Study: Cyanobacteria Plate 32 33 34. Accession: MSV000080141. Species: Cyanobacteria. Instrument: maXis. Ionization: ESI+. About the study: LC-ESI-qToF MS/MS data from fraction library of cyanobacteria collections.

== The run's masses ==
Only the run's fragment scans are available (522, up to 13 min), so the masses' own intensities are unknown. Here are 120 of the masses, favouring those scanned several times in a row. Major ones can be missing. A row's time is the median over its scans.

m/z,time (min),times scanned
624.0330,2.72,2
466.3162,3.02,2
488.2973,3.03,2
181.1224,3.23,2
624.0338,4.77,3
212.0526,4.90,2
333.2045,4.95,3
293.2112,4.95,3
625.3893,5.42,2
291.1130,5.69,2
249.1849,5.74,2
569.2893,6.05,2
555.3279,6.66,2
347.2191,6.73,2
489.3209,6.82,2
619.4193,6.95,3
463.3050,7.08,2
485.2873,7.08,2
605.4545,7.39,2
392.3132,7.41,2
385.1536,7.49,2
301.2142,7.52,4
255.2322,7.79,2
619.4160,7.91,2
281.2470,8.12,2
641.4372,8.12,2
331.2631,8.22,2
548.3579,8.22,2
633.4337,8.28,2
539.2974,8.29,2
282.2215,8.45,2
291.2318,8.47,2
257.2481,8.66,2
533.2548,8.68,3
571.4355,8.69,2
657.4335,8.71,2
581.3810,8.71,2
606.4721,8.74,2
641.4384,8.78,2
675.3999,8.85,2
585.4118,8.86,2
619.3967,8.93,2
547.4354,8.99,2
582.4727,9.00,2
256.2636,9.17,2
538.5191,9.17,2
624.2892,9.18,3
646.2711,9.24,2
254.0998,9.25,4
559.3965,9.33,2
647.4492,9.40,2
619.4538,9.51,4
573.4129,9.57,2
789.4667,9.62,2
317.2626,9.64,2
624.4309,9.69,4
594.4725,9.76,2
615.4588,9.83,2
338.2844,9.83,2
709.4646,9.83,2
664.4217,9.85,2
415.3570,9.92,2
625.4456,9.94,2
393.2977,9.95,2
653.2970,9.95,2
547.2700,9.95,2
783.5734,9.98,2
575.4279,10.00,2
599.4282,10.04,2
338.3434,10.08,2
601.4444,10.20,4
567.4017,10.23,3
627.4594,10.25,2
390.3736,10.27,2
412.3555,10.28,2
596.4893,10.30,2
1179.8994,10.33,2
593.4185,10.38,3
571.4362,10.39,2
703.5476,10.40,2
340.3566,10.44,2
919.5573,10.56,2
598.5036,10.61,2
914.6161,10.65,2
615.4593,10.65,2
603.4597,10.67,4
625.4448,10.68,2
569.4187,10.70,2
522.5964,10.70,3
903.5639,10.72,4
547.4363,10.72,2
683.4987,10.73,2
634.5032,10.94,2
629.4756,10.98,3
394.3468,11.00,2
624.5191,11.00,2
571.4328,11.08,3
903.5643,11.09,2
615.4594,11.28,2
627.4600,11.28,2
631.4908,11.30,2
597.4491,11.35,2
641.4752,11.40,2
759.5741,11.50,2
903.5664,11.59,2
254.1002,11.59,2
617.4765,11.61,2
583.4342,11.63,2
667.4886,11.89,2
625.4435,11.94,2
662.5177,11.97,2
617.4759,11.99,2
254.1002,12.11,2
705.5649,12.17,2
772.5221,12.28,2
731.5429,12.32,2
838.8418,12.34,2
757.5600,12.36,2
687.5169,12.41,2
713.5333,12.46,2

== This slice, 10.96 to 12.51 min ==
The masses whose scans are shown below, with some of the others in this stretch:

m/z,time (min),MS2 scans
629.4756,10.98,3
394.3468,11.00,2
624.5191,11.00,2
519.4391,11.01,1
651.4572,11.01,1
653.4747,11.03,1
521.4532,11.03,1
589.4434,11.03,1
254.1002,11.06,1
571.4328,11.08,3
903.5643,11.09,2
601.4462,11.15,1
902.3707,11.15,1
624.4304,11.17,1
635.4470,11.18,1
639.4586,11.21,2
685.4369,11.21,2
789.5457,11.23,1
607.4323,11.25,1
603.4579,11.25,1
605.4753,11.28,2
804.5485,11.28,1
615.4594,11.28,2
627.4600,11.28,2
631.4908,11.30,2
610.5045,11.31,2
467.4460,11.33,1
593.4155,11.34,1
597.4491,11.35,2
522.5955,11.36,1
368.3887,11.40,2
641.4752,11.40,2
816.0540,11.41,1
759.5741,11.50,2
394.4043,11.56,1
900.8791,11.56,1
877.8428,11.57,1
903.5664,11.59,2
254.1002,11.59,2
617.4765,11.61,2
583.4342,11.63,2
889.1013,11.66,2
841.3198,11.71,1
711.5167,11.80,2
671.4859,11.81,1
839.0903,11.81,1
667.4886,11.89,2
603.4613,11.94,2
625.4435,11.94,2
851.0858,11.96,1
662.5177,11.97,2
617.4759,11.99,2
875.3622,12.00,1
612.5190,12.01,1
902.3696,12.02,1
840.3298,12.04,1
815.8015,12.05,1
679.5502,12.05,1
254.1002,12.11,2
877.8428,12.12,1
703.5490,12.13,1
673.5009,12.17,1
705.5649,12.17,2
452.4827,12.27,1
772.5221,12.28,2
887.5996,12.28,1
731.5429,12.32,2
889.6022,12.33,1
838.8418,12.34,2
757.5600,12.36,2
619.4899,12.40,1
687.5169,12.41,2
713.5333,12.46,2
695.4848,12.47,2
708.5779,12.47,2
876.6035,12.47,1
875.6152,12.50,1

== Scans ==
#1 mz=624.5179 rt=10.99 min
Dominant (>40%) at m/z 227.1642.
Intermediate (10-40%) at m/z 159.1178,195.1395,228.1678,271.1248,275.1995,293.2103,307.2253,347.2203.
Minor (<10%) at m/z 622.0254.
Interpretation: Low-mass fragments fit 159.1178 C12H15+. No confident formula. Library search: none.

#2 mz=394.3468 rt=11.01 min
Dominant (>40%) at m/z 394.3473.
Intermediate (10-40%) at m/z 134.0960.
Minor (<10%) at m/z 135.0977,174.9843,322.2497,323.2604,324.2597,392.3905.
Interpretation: [M+H]+ of C28H43N, probably DODPA, CC(C)(C)CC(C)(C)c1ccc(Nc2ccc(C(C)(C)CC(C)(C)C)cc2)cc1. Confidence 0.76. Likely class: Benzene and substituted derivatives. This scan alone may not settle the call.
Structure candidates for C28H43N [M+H]+, most likely first:
- DODPA, CC(C)(C)CC(C)(C)c1ccc(Nc2ccc(C(C)(C)CC(C)(C)C)cc2)cc1 (76%)
- CCC(C)CC(C)(C)c1ccc(Nc2ccc(C(C)(C)CC(C)(C)C)cc2)cc1 (7%)
- none of these (17%)
Assigned peaks:
- 134.0960: C9H12N+
- 323.2604: C23H33N+•
- 394.3473: C28H44N+ precursor

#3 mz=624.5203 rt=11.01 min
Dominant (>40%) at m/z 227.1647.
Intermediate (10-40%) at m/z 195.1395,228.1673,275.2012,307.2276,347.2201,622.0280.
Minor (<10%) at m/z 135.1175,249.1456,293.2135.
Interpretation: Low-mass fragments fit 135.1175 C10H15+. No confident formula. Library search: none.

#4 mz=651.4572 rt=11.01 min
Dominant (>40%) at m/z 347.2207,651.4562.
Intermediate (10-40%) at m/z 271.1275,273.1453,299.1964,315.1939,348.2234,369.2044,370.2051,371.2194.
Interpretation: No confident formula. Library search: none.

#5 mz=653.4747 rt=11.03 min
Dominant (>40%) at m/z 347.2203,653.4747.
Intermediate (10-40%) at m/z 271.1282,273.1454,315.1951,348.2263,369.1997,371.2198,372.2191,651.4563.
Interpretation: No confident formula. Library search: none.

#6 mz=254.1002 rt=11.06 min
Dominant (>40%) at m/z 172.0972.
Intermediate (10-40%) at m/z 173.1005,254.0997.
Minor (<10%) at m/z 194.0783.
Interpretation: Likely formula C10H17NO5 ([M+Na]+, ion C10H17NNaO5+). Confidence 0.91. Likely class: Carboxylic acids and derivatives.
Structure candidates for C10H17NO5 [M+Na]+, most likely first:
- 2-[acetyl(2-acetyloxyethyl)amino]ethyl acetate, CC(=O)OCCN(CCOC(C)=O)C(C)=O (42%)
- (2-acetamido-3-acetyloxybutyl) acetate, CC(=O)NC(COC(C)=O)C(C)OC(C)=O (4%)
- CC(=O)OCC(COC(C)=O)N(C)C(C)=O (in silico) (3%)
- none of these (51%)
Assigned peaks:
- 172.0972: C8H14NO3+ (C2H3NaO2 lost)
- 194.0783: C8H13NNaO3+ (C2H4O2 lost)
- 254.0997: C10H17NNaO5+ precursor

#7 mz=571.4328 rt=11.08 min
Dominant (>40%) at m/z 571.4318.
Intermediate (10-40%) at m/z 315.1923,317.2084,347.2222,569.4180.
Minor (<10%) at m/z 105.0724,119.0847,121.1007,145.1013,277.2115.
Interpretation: Low-mass fragments fit 145.1013 C11H13+, 121.1007 C9H13+. No confident formula. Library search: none.

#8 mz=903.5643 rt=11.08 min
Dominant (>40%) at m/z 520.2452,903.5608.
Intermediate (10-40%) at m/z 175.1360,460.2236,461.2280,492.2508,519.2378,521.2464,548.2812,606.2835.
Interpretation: Tentative composition C55H75N4O7+. Confidence 0.60. Likely class: Tetrapyrroles and derivatives.
Structure candidates for C55H74N4O7 [M+H]+, most likely first:
- C=Cc1c(C)c2cc3nc(c4c5nc(cc6[nH]c(cc1[nH]2)c(C)c6CC)C(C)=C5C1(O)OOC41C(=O)OC)C(CCC(=O)OCC=C(C)CCCC(C)CCCC(C)CCCC(C)C)C3C (22%)
- C=Cc1c(C)c2cc3nc(c4c5nc(cc6[nH]c(cc1[nH]2)c(C)c6CC)C(C)=C5C(=O)OC4(O)C(=O)OC)C(CCC(=O)OCC=C(C)CCCC(C)CCCC(C)CCCC(C)C)C3C (4%)
- none of these (74%)
Assigned peaks:
- 175.1360: C12H17N+•
- 548.2812: C36H38NO4+
- 606.2835: C38H40NO6+
- 903.5608: C55H75N4O7+ precursor

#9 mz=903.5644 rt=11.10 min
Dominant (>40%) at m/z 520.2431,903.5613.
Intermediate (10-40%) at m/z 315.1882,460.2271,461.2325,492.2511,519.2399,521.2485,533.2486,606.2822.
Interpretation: Tentative composition C55H75N4O7+. Confidence 0.64. Likely class: Tetrapyrroles and derivatives.
Structure candidates for C55H74N4O7 [M+H]+, most likely first:
- C=Cc1c(C)c2cc3nc(c4c5nc(cc6[nH]c(cc1[nH]2)c(C)c6CC)C(C)=C5C1(O)OOC41C(=O)OC)C(CCC(=O)OCC=C(C)CCCC(C)CCCC(C)CCCC(C)C)C3C (22%)
- C=Cc1c(C)c2cc3nc(c4c5nc(cc6[nH]c(cc1[nH]2)c(C)c6CC)C(C)=C5C(=O)OC4(O)C(=O)OC)C(CCC(=O)OCC=C(C)CCCC(C)CCCC(C)CCCC(C)C)C3C (5%)
- none of these (73%)
Assigned peaks:
- 315.1882: C10H27N4O7+
- 460.2271: C32H30NO2+
- 520.2431: C29H34N3O6+
- 533.2486: C30H35N3O6+•
- 606.2822: C38H40NO6+
- 903.5613: C55H75N4O7+ precursor

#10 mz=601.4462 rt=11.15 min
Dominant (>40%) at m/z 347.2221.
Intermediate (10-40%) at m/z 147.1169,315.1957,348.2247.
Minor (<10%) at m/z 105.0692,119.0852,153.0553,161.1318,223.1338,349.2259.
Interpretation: Tentative composition C37H61O6+. Confidence 0.65.
Assigned peaks:
- 105.0692: C8H9+
- 119.0852: C9H11+
- 147.1169: C11H15+
- 153.0553: C8H9O3+
- 161.1318: C12H17+
- 223.1338: C13H19O3+
- 315.1957: C20H27O3+
- 347.2221: C21H31O4+

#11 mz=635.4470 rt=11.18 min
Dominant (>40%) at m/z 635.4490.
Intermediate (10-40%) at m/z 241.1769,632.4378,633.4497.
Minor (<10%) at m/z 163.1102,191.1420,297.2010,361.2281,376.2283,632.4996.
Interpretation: Tentative composition C35H64NaO8+. This scan alone may not settle the call.

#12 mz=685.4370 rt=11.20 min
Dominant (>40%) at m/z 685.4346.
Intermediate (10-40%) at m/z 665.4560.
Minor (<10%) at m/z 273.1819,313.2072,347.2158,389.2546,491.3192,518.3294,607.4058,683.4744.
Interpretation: Tentative composition C42H63NaO4P+. Another ion of the same compound would help confirm this.

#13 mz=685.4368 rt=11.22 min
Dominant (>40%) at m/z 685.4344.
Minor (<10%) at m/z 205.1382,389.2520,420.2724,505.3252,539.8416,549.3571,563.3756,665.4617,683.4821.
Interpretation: Tentative composition C42H63NaO4P+. Another ion of the same compound would help confirm this.

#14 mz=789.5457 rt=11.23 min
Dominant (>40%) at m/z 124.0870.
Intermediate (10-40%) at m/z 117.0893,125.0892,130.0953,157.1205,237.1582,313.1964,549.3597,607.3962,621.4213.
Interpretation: No confident formula. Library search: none.

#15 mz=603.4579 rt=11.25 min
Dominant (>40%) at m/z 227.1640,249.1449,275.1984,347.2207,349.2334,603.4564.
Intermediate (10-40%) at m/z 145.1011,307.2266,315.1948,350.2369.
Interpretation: Low-mass fragments fit 145.1011 C11H13+. No confident formula. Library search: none.

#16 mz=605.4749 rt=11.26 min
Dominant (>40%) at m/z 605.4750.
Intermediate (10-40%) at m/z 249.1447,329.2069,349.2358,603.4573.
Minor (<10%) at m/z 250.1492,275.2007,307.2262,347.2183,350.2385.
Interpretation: Tentative composition C35H66NaO6+. This scan alone may not settle the call. Confidence 0.75.
Assigned peaks:
- 249.1447: C13H22NaO3+
- 275.2007: C18H27O2+
- 347.2183: C19H32NaO4+
- 349.2358: C19H34NaO4+
- 605.4750: C35H66NaO6+ precursor

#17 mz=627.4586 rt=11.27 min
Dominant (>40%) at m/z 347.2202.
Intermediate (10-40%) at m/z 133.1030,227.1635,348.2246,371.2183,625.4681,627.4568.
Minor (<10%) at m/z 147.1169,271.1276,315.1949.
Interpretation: Low-mass fragments fit 147.1169 C11H15+. No confident formula. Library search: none.

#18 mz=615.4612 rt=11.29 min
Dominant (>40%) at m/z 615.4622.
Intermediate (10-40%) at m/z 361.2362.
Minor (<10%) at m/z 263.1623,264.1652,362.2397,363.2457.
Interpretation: Tentative composition C36H64NaO6+. Confidence 0.63.

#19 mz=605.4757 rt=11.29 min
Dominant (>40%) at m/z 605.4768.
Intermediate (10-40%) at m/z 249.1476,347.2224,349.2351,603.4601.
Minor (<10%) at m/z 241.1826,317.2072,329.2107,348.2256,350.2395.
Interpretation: Tentative composition C35H66NaO6+.

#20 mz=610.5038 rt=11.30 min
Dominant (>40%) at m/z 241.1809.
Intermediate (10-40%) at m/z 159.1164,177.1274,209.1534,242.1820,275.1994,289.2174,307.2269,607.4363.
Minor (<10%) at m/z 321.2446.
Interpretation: Tentative composition C36H68NO6+. Confidence 0.59.
Assigned peaks:
- 159.1164: C12H15+
- 177.1274: C12H17O+
- 209.1534: C13H21O2+
- 241.1809: C14H25O3+
- 275.1994: C18H27O2+
- 289.2174: C19H29O2+
- 307.2269: C19H31O3+

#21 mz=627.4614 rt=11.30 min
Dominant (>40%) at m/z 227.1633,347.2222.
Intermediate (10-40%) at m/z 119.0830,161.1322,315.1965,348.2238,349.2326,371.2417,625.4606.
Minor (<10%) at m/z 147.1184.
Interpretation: Low-mass fragments fit 161.1322 C12H17+. No confident formula. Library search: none.

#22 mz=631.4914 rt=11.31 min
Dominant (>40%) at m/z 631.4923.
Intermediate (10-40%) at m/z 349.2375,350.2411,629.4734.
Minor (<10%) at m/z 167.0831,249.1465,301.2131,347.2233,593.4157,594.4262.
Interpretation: Formula candidates: C37H68NaO6+, score 0.10. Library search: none.

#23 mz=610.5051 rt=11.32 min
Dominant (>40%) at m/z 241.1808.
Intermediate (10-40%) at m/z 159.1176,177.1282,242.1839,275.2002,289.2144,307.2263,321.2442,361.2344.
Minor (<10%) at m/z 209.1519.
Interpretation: Tentative composition C36H68NO6+. Confidence 0.59.
Assigned peaks:
- 159.1176: C12H15+
- 177.1282: C12H17O+
- 241.1808: C14H25O3+
- 275.2002: C18H27O2+
- 289.2144: C19H29O2+
- 307.2263: C19H31O3+

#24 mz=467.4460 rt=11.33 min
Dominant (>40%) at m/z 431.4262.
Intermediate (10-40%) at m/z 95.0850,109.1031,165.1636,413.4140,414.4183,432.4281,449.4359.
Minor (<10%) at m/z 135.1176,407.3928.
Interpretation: Composition C30H59O3+; not identified further. Confidence 0.97.
Assigned peaks:
- 95.0850: C7H11+
- 135.1176: C10H15+
- 165.1636: C12H21+
- 413.4140: C30H53+ (3 H2O lost)
- 431.4262: C30H55O+ (2 H2O lost)
- 449.4359: C30H57O2+ (H2O lost)

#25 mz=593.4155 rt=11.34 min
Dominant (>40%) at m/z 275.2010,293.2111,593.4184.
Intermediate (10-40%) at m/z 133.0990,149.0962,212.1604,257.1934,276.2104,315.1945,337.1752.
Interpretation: No confident formula. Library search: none.

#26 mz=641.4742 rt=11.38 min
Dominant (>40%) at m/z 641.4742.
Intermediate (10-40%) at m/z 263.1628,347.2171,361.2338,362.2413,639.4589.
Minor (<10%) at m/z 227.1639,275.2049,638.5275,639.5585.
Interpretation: Formula candidates: C35H65N2O8+, score 0.14. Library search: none.

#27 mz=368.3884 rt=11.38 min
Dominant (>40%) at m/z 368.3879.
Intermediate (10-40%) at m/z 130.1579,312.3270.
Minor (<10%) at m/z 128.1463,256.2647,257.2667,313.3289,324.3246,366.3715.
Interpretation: Likely formula C24H49NO ([M+H]+, ion C24H50NO+). Confidence 0.97.
Structure candidates for C24H49NO [M+H]+, most likely first:
- N,N-dibutylhexadecanamide, CCCCCCCCCCCCCCCC(=O)N(CCCC)CCCC (29%)
- CCCCCCCCCCCCCCCC(=O)N(CC(C)C)CC(C)C (in silico) (10%)
- none of these (61%)
Assigned peaks:
- 130.1579: C8H20N+
- 256.2647: C16H34NO+
- 312.3270: C20H42NO+ (C4H8 lost)
- 324.3246: C21H42NO+ (C3H8 lost)
- 368.3879: C24H50NO+ precursor

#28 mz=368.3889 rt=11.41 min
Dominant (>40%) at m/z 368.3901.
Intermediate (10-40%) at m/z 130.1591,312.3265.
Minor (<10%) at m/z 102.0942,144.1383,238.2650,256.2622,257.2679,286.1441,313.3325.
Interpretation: Likely formula C24H49NO ([M+H]+, ion C24H50NO+). Confidence 0.98. Likely class: Fatty Acyls.
Structure candidates for C24H49NO [M+H]+, most likely first:
- N,N-dibutylhexadecanamide, CCCCCCCCCCCCCCCC(=O)N(CCCC)CCCC (29%)
- CCCCCCCCCCCCCCCC(=O)N(CC(C)C)CC(C)C (in silico) (10%)
- none of these (61%)
Assigned peaks:
- 130.1591: C8H20N+
- 144.1383: C8H18NO+
- 256.2622: C16H34NO+
- 312.3265: C20H42NO+ (C4H8 lost)
- 368.3901: C24H50NO+ precursor

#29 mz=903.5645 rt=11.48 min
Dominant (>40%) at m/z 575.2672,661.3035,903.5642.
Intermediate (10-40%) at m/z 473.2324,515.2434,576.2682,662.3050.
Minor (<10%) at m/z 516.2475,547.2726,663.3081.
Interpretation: Tentative composition C55H75N4O7+. This scan alone may not settle the call. Confidence 0.72.
Assigned peaks:
- 547.2726: C34H35N4O3+
- 575.2672: C35H35N4O4+
- 661.3035: C39H41N4O6+
- 903.5642: C55H75N4O7+ precursor

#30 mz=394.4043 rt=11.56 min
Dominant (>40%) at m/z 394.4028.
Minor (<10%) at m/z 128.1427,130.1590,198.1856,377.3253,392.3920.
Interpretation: Composition C26H52NO+; not identified further. Confidence 0.94.
Structure candidates for C26H51NO [M+H]+, most likely first:
- N,N-dibutyloctadec-9-enamide, CCCCCCCCC=CCCCCCCCC(=O)N(CCCC)CCCC (35%)
- N-octyloctadec-9-enamide, CCCCCCCCC=CCCCCCCCC(=O)NCCCCCCCC (7%)
- N,N-dibutyloctadec-2-enamide, CCCCCCCCCCCCCCCC=CC(=O)N(CCCC)CCCC (6%)
- none of these (52%)
Assigned peaks:
- 128.1427: C8H18N+
- 130.1590: C8H20N+
- 198.1856: C12H24NO+
- 394.4028: C26H52NO+ precursor

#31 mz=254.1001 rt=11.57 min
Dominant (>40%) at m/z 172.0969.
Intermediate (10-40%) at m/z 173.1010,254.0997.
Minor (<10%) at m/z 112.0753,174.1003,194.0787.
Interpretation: Likely formula C10H17NO5 ([M+Na]+, ion C10H17NNaO5+). Confidence 0.91. Likely class: Carboxylic acids and derivatives.
Structure candidates for C10H17NO5 [M+Na]+, most likely first:
- 2-[acetyl(2-acetyloxyethyl)amino]ethyl acetate, CC(=O)OCCN(CCOC(C)=O)C(C)=O (42%)
- (2-acetamido-3-acetyloxybutyl) acetate, CC(=O)NC(COC(C)=O)C(C)OC(C)=O (4%)
- CC(=O)OCC(COC(C)=O)N(C)C(C)=O (in silico) (3%)
- none of these (51%)
Assigned peaks:
- 112.0753: C6H10NO+
- 172.0969: C8H14NO3+ (C2H3NaO2 lost)
- 194.0787: C8H13NNaO3+ (C2H4O2 lost)
- 254.0997: C10H17NNaO5+ precursor

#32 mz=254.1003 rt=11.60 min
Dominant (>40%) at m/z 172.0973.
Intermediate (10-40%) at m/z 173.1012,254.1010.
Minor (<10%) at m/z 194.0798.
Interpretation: Likely formula C10H17NO5 ([M+Na]+, ion C10H17NNaO5+). Confidence 0.91. Likely class: Carboxylic acids and derivatives.
Structure candidates for C10H17NO5 [M+Na]+, most likely first:
- 2-[acetyl(2-acetyloxyethyl)amino]ethyl acetate, CC(=O)OCCN(CCOC(C)=O)C(C)=O (42%)
- (2-acetamido-3-acetyloxybutyl) acetate, CC(=O)NC(COC(C)=O)C(C)OC(C)=O (4%)
- CC(=O)OCC(COC(C)=O)N(C)C(C)=O (in silico) (3%)
- none of these (51%)
Assigned peaks:
- 172.0973: C8H14NO3+ (C2H3NaO2 lost)
- 194.0798: C8H13NNaO3+ (C2H4O2 lost)
- 254.1010: C10H17NNaO5+ precursor

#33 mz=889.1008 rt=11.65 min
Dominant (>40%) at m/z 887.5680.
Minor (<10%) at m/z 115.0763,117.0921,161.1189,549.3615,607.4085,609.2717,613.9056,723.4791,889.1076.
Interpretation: Low-mass fragments fit 117.0921 C6H13O2+, 115.0763 C6H11O2+. No confident formula. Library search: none.

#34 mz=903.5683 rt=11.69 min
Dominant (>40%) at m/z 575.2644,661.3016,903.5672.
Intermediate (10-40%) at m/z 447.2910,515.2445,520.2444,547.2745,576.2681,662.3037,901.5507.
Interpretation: Tentative composition C55H75N4O7+. This scan alone may not settle the call. Confidence 0.76.
Assigned peaks:
- 447.2910: C30H39O3+
- 547.2745: C36H37NO4+•
- 575.2644: C35H35N4O4+
- 661.3016: C39H41N4O6+
- 903.5672: C55H75N4O7+ precursor

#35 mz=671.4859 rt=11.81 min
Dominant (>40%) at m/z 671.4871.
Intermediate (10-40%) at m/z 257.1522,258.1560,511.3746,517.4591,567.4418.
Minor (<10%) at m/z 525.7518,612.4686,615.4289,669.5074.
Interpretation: Tentative composition C39H68NaO7+. Confidence 0.55.
Structure candidates for C39H68O7 [M+Na]+, most likely first:
- Uvaricin, CCCCCCCCCCC(OC(C)=O)C1CCC(C2CCC(C(O)CCCCCCCCCCCCC3=CC(C)OC3=O)O2)O1 (32%)
- CCCCCCCCCCCCC(OC(C)=O)C1CCC(C(CCCCCCCCCCCCC2=CC(C)OC2=O)OC(C)=O)O1 (5%)
- none of these (63%)
Assigned peaks:
- 511.3746: C31H52NaO4+
- 612.4686: C37H65NaO5+•
- 671.4871: C39H68NaO7+ precursor

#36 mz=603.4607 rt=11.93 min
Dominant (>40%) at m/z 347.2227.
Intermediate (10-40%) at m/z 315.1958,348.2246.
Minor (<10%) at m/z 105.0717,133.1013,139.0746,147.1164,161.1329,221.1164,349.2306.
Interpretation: Likely formula C37H62O6 ([M+H]+, ion C37H63O6+). Confidence 0.81.
Structure candidates for C37H62O6 [M+H]+, most likely first:
- CCCCCCCCCCCCCCCC(=O)OC(C)C=C(C)C(CCC(C)=CCc1oc(OC)c(C)c(=O)c1C)OC (in silico) (14%)
- none of these (86%)
Assigned peaks:
- 133.1013: C10H13+
- 139.0746: C8H11O2+
- 147.1164: C11H15+
- 161.1329: C12H17+
- 221.1164: C13H17O3+
- 315.1958: C20H27O3+
- 347.2227: C21H31O4+

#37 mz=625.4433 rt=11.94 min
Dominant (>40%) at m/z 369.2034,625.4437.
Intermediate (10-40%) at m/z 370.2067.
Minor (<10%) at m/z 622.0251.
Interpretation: Comes out with scan 36, and together they fit one molecule, C37H62O6, as [M+H]+ there and [M+Na]+ here. That would make the ion C37H62NaO6+.
Assigned peaks:
- 369.2034: C21H30NaO4+
- 625.4437: C37H62NaO6+ precursor

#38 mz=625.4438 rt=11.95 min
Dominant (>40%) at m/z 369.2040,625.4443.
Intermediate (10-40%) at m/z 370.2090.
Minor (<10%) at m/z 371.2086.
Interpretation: Comes out with scan 36, and together they fit one molecule, C37H62O6, as [M+H]+ there and [M+Na]+ here. That would make the ion C37H62NaO6+.
Assigned peaks:
- 369.2040: C21H30NaO4+
- 625.4443: C37H62NaO6+ precursor

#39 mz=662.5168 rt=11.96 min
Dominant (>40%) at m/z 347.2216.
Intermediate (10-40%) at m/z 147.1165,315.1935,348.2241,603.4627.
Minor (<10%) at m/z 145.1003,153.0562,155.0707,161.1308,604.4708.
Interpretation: Low-mass fragments fit 155.0707 C8H11O3+, 147.1165 C11H15+. No confident formula. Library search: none.

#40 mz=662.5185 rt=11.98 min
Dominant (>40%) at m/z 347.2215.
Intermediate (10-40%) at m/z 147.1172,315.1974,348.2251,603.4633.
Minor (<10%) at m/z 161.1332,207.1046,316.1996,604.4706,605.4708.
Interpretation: Low-mass fragments fit 161.1332 C12H17+, 147.1172 C11H15+. No confident formula. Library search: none.

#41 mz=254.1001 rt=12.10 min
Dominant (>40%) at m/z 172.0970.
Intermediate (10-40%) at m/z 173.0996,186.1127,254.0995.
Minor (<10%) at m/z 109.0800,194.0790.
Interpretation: Likely formula C10H17NO5 ([M+Na]+, ion C10H17NNaO5+). Confidence 0.91. Likely class: Carboxylic acids and derivatives.
Structure candidates for C10H17NO5 [M+Na]+, most likely first:
- 2-[acetyl(2-acetyloxyethyl)amino]ethyl acetate, CC(=O)OCCN(CCOC(C)=O)C(C)=O (42%)
- (2-acetamido-3-acetyloxybutyl) acetate, CC(=O)NC(COC(C)=O)C(C)OC(C)=O (4%)
- CC(=O)OCC(COC(C)=O)N(C)C(C)=O (in silico) (3%)
- none of these (51%)
Assigned peaks:
- 172.0970: C8H14NO3+ (C2H3NaO2 lost)
- 186.1127: C9H16NO3+ (CHNaO2 lost)
- 194.0790: C8H13NNaO3+ (C2H4O2 lost)
- 254.0995: C10H17NNaO5+ precursor

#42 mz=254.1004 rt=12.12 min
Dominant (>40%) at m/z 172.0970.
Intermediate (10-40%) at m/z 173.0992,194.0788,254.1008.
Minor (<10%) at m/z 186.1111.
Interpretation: Likely formula C10H17NO5 ([M+Na]+, ion C10H17NNaO5+). Confidence 0.91. Likely class: Carboxylic acids and derivatives.
Structure candidates for C10H17NO5 [M+Na]+, most likely first:
- 2-[acetyl(2-acetyloxyethyl)amino]ethyl acetate, CC(=O)OCCN(CCOC(C)=O)C(C)=O (42%)
- (2-acetamido-3-acetyloxybutyl) acetate, CC(=O)NC(COC(C)=O)C(C)OC(C)=O (4%)
- CC(=O)OCC(COC(C)=O)N(C)C(C)=O (in silico) (3%)
- none of these (51%)
Assigned peaks:
- 172.0970: C8H14NO3+ (C2H3NaO2 lost)
- 194.0788: C8H13NNaO3+ (C2H4O2 lost)
- 254.1008: C10H17NNaO5+ precursor

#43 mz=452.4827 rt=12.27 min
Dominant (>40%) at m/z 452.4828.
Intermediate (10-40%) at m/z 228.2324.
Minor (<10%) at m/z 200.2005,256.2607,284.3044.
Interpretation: Tentatively N-hexadecyltetradecanamide, CCCCCCCCCCCCCCCCNC(=O)CCCCCCCCCCCCC or a related isomer (C30H61NO, [M+H]+). Confidence 0.52. Likely class: Fatty Acyls.
Structure candidates for C30H61NO [M+H]+, most likely first:
- N-hexadecyltetradecanamide, CCCCCCCCCCCCCCCCNC(=O)CCCCCCCCCCCCC (27%)
- N-octadecyldodecanamide, CCCCCCCCCCCCCCCCCCNC(=O)CCCCCCCCCCC (18%)
- N-tetradecylhexadecanamide, CCCCCCCCCCCCCCCC(=O)NCCCCCCCCCCCCCC (9%)
- none of these (46%)
Assigned peaks:
- 200.2005: C12H26NO+
- 228.2324: C14H30NO+
- 452.4828: C30H62NO+ precursor

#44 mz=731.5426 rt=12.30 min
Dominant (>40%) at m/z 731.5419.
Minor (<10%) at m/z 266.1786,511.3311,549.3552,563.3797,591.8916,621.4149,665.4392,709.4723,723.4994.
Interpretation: Tentative composition C42H76NaO8+. This scan alone may not settle the call.

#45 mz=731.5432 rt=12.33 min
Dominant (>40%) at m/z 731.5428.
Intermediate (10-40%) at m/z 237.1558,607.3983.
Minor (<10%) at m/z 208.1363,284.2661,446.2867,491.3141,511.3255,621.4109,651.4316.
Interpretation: Tentative composition C42H76NaO8+. This scan alone may not settle the call.

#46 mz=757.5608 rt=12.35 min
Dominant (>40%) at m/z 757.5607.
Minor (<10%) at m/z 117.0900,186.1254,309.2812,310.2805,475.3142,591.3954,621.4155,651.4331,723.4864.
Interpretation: Tentative composition C44H78NaO8+. Another ion of the same compound would help confirm this.

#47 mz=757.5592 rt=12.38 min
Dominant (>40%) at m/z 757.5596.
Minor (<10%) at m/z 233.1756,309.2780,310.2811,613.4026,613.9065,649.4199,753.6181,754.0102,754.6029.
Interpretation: Tentative composition C44H78NaO8+. Another ion of the same compound would help confirm this.

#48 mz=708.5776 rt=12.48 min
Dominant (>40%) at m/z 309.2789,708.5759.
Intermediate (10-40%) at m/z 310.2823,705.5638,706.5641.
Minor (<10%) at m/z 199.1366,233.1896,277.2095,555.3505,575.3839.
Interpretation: Tentative composition C42H78NO7+. Confidence 0.57.
Assigned peaks:
- 233.1896: C16H25O+
- 309.2789: C20H37O2+
- 708.5759: C42H78NO7+ precursor

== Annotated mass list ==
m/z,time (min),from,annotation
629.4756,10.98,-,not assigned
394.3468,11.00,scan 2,"likely DODPA, C28H43N [M+H]+, usually a lab contaminant"
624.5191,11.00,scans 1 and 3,not assigned
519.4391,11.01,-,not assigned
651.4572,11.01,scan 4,not assigned
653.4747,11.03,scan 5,not assigned
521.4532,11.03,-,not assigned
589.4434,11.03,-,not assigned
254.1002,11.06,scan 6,probably C10H17NO5 [M+Na]+
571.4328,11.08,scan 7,not assigned
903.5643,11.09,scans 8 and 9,tentatively C55H75N4O7+
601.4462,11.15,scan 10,tentatively C37H61O6+
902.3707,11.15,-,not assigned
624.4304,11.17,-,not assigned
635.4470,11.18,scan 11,tentatively C35H64NaO8+
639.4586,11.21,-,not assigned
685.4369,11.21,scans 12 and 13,tentatively C42H63NaO4P+
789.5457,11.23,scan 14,not assigned
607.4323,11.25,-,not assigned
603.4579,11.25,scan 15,not assigned
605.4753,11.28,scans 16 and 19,tentatively C35H66NaO6+
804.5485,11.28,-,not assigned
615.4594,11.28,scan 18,tentatively C36H64NaO6+
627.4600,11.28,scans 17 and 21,not assigned
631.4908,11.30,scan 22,not assigned
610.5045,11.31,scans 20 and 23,tentatively C36H68NO6+
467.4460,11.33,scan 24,C30H59O3+
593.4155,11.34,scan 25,not assigned
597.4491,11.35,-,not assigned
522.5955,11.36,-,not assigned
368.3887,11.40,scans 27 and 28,probably C24H49NO [M+H]+
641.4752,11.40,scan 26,not assigned
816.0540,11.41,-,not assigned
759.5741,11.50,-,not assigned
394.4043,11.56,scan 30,C26H52NO+
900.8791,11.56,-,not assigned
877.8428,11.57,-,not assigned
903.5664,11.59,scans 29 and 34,tentatively C55H75N4O7+
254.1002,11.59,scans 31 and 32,probably C10H17NO5 [M+Na]+
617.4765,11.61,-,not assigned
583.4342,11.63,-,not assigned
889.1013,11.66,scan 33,not assigned
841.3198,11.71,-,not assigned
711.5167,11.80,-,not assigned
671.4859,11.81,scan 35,tentatively C39H68NaO7+
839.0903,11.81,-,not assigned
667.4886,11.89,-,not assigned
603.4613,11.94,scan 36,probably C37H62O6 [M+H]+
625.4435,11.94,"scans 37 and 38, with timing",probably [M+Na]+ of the molecule that gives 603.4613 (C37H62O6)
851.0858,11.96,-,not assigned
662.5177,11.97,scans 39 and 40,not assigned
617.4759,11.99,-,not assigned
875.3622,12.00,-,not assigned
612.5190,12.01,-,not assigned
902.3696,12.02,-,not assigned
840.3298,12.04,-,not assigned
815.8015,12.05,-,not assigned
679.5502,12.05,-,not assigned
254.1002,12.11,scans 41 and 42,probably C10H17NO5 [M+Na]+
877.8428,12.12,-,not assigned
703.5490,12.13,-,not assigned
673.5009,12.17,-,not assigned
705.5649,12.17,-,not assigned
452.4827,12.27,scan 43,"tentatively N-hexadecyltetradecanamide or an isomer, C30H61NO [M+H]+"
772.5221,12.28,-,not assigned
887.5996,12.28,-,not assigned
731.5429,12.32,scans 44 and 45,tentatively C42H76NaO8+
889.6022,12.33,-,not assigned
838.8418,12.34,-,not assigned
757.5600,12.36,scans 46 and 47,tentatively C44H78NaO8+
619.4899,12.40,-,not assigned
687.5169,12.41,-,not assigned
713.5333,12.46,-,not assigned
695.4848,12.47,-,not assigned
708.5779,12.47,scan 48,tentatively C42H78NO7+
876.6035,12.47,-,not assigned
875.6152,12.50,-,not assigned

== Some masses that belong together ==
- At 11.94 min, 2 masses probably come from one molecule, C37H62O6: 603.4613 [M+H]+ and 625.4435 [M+Na]+.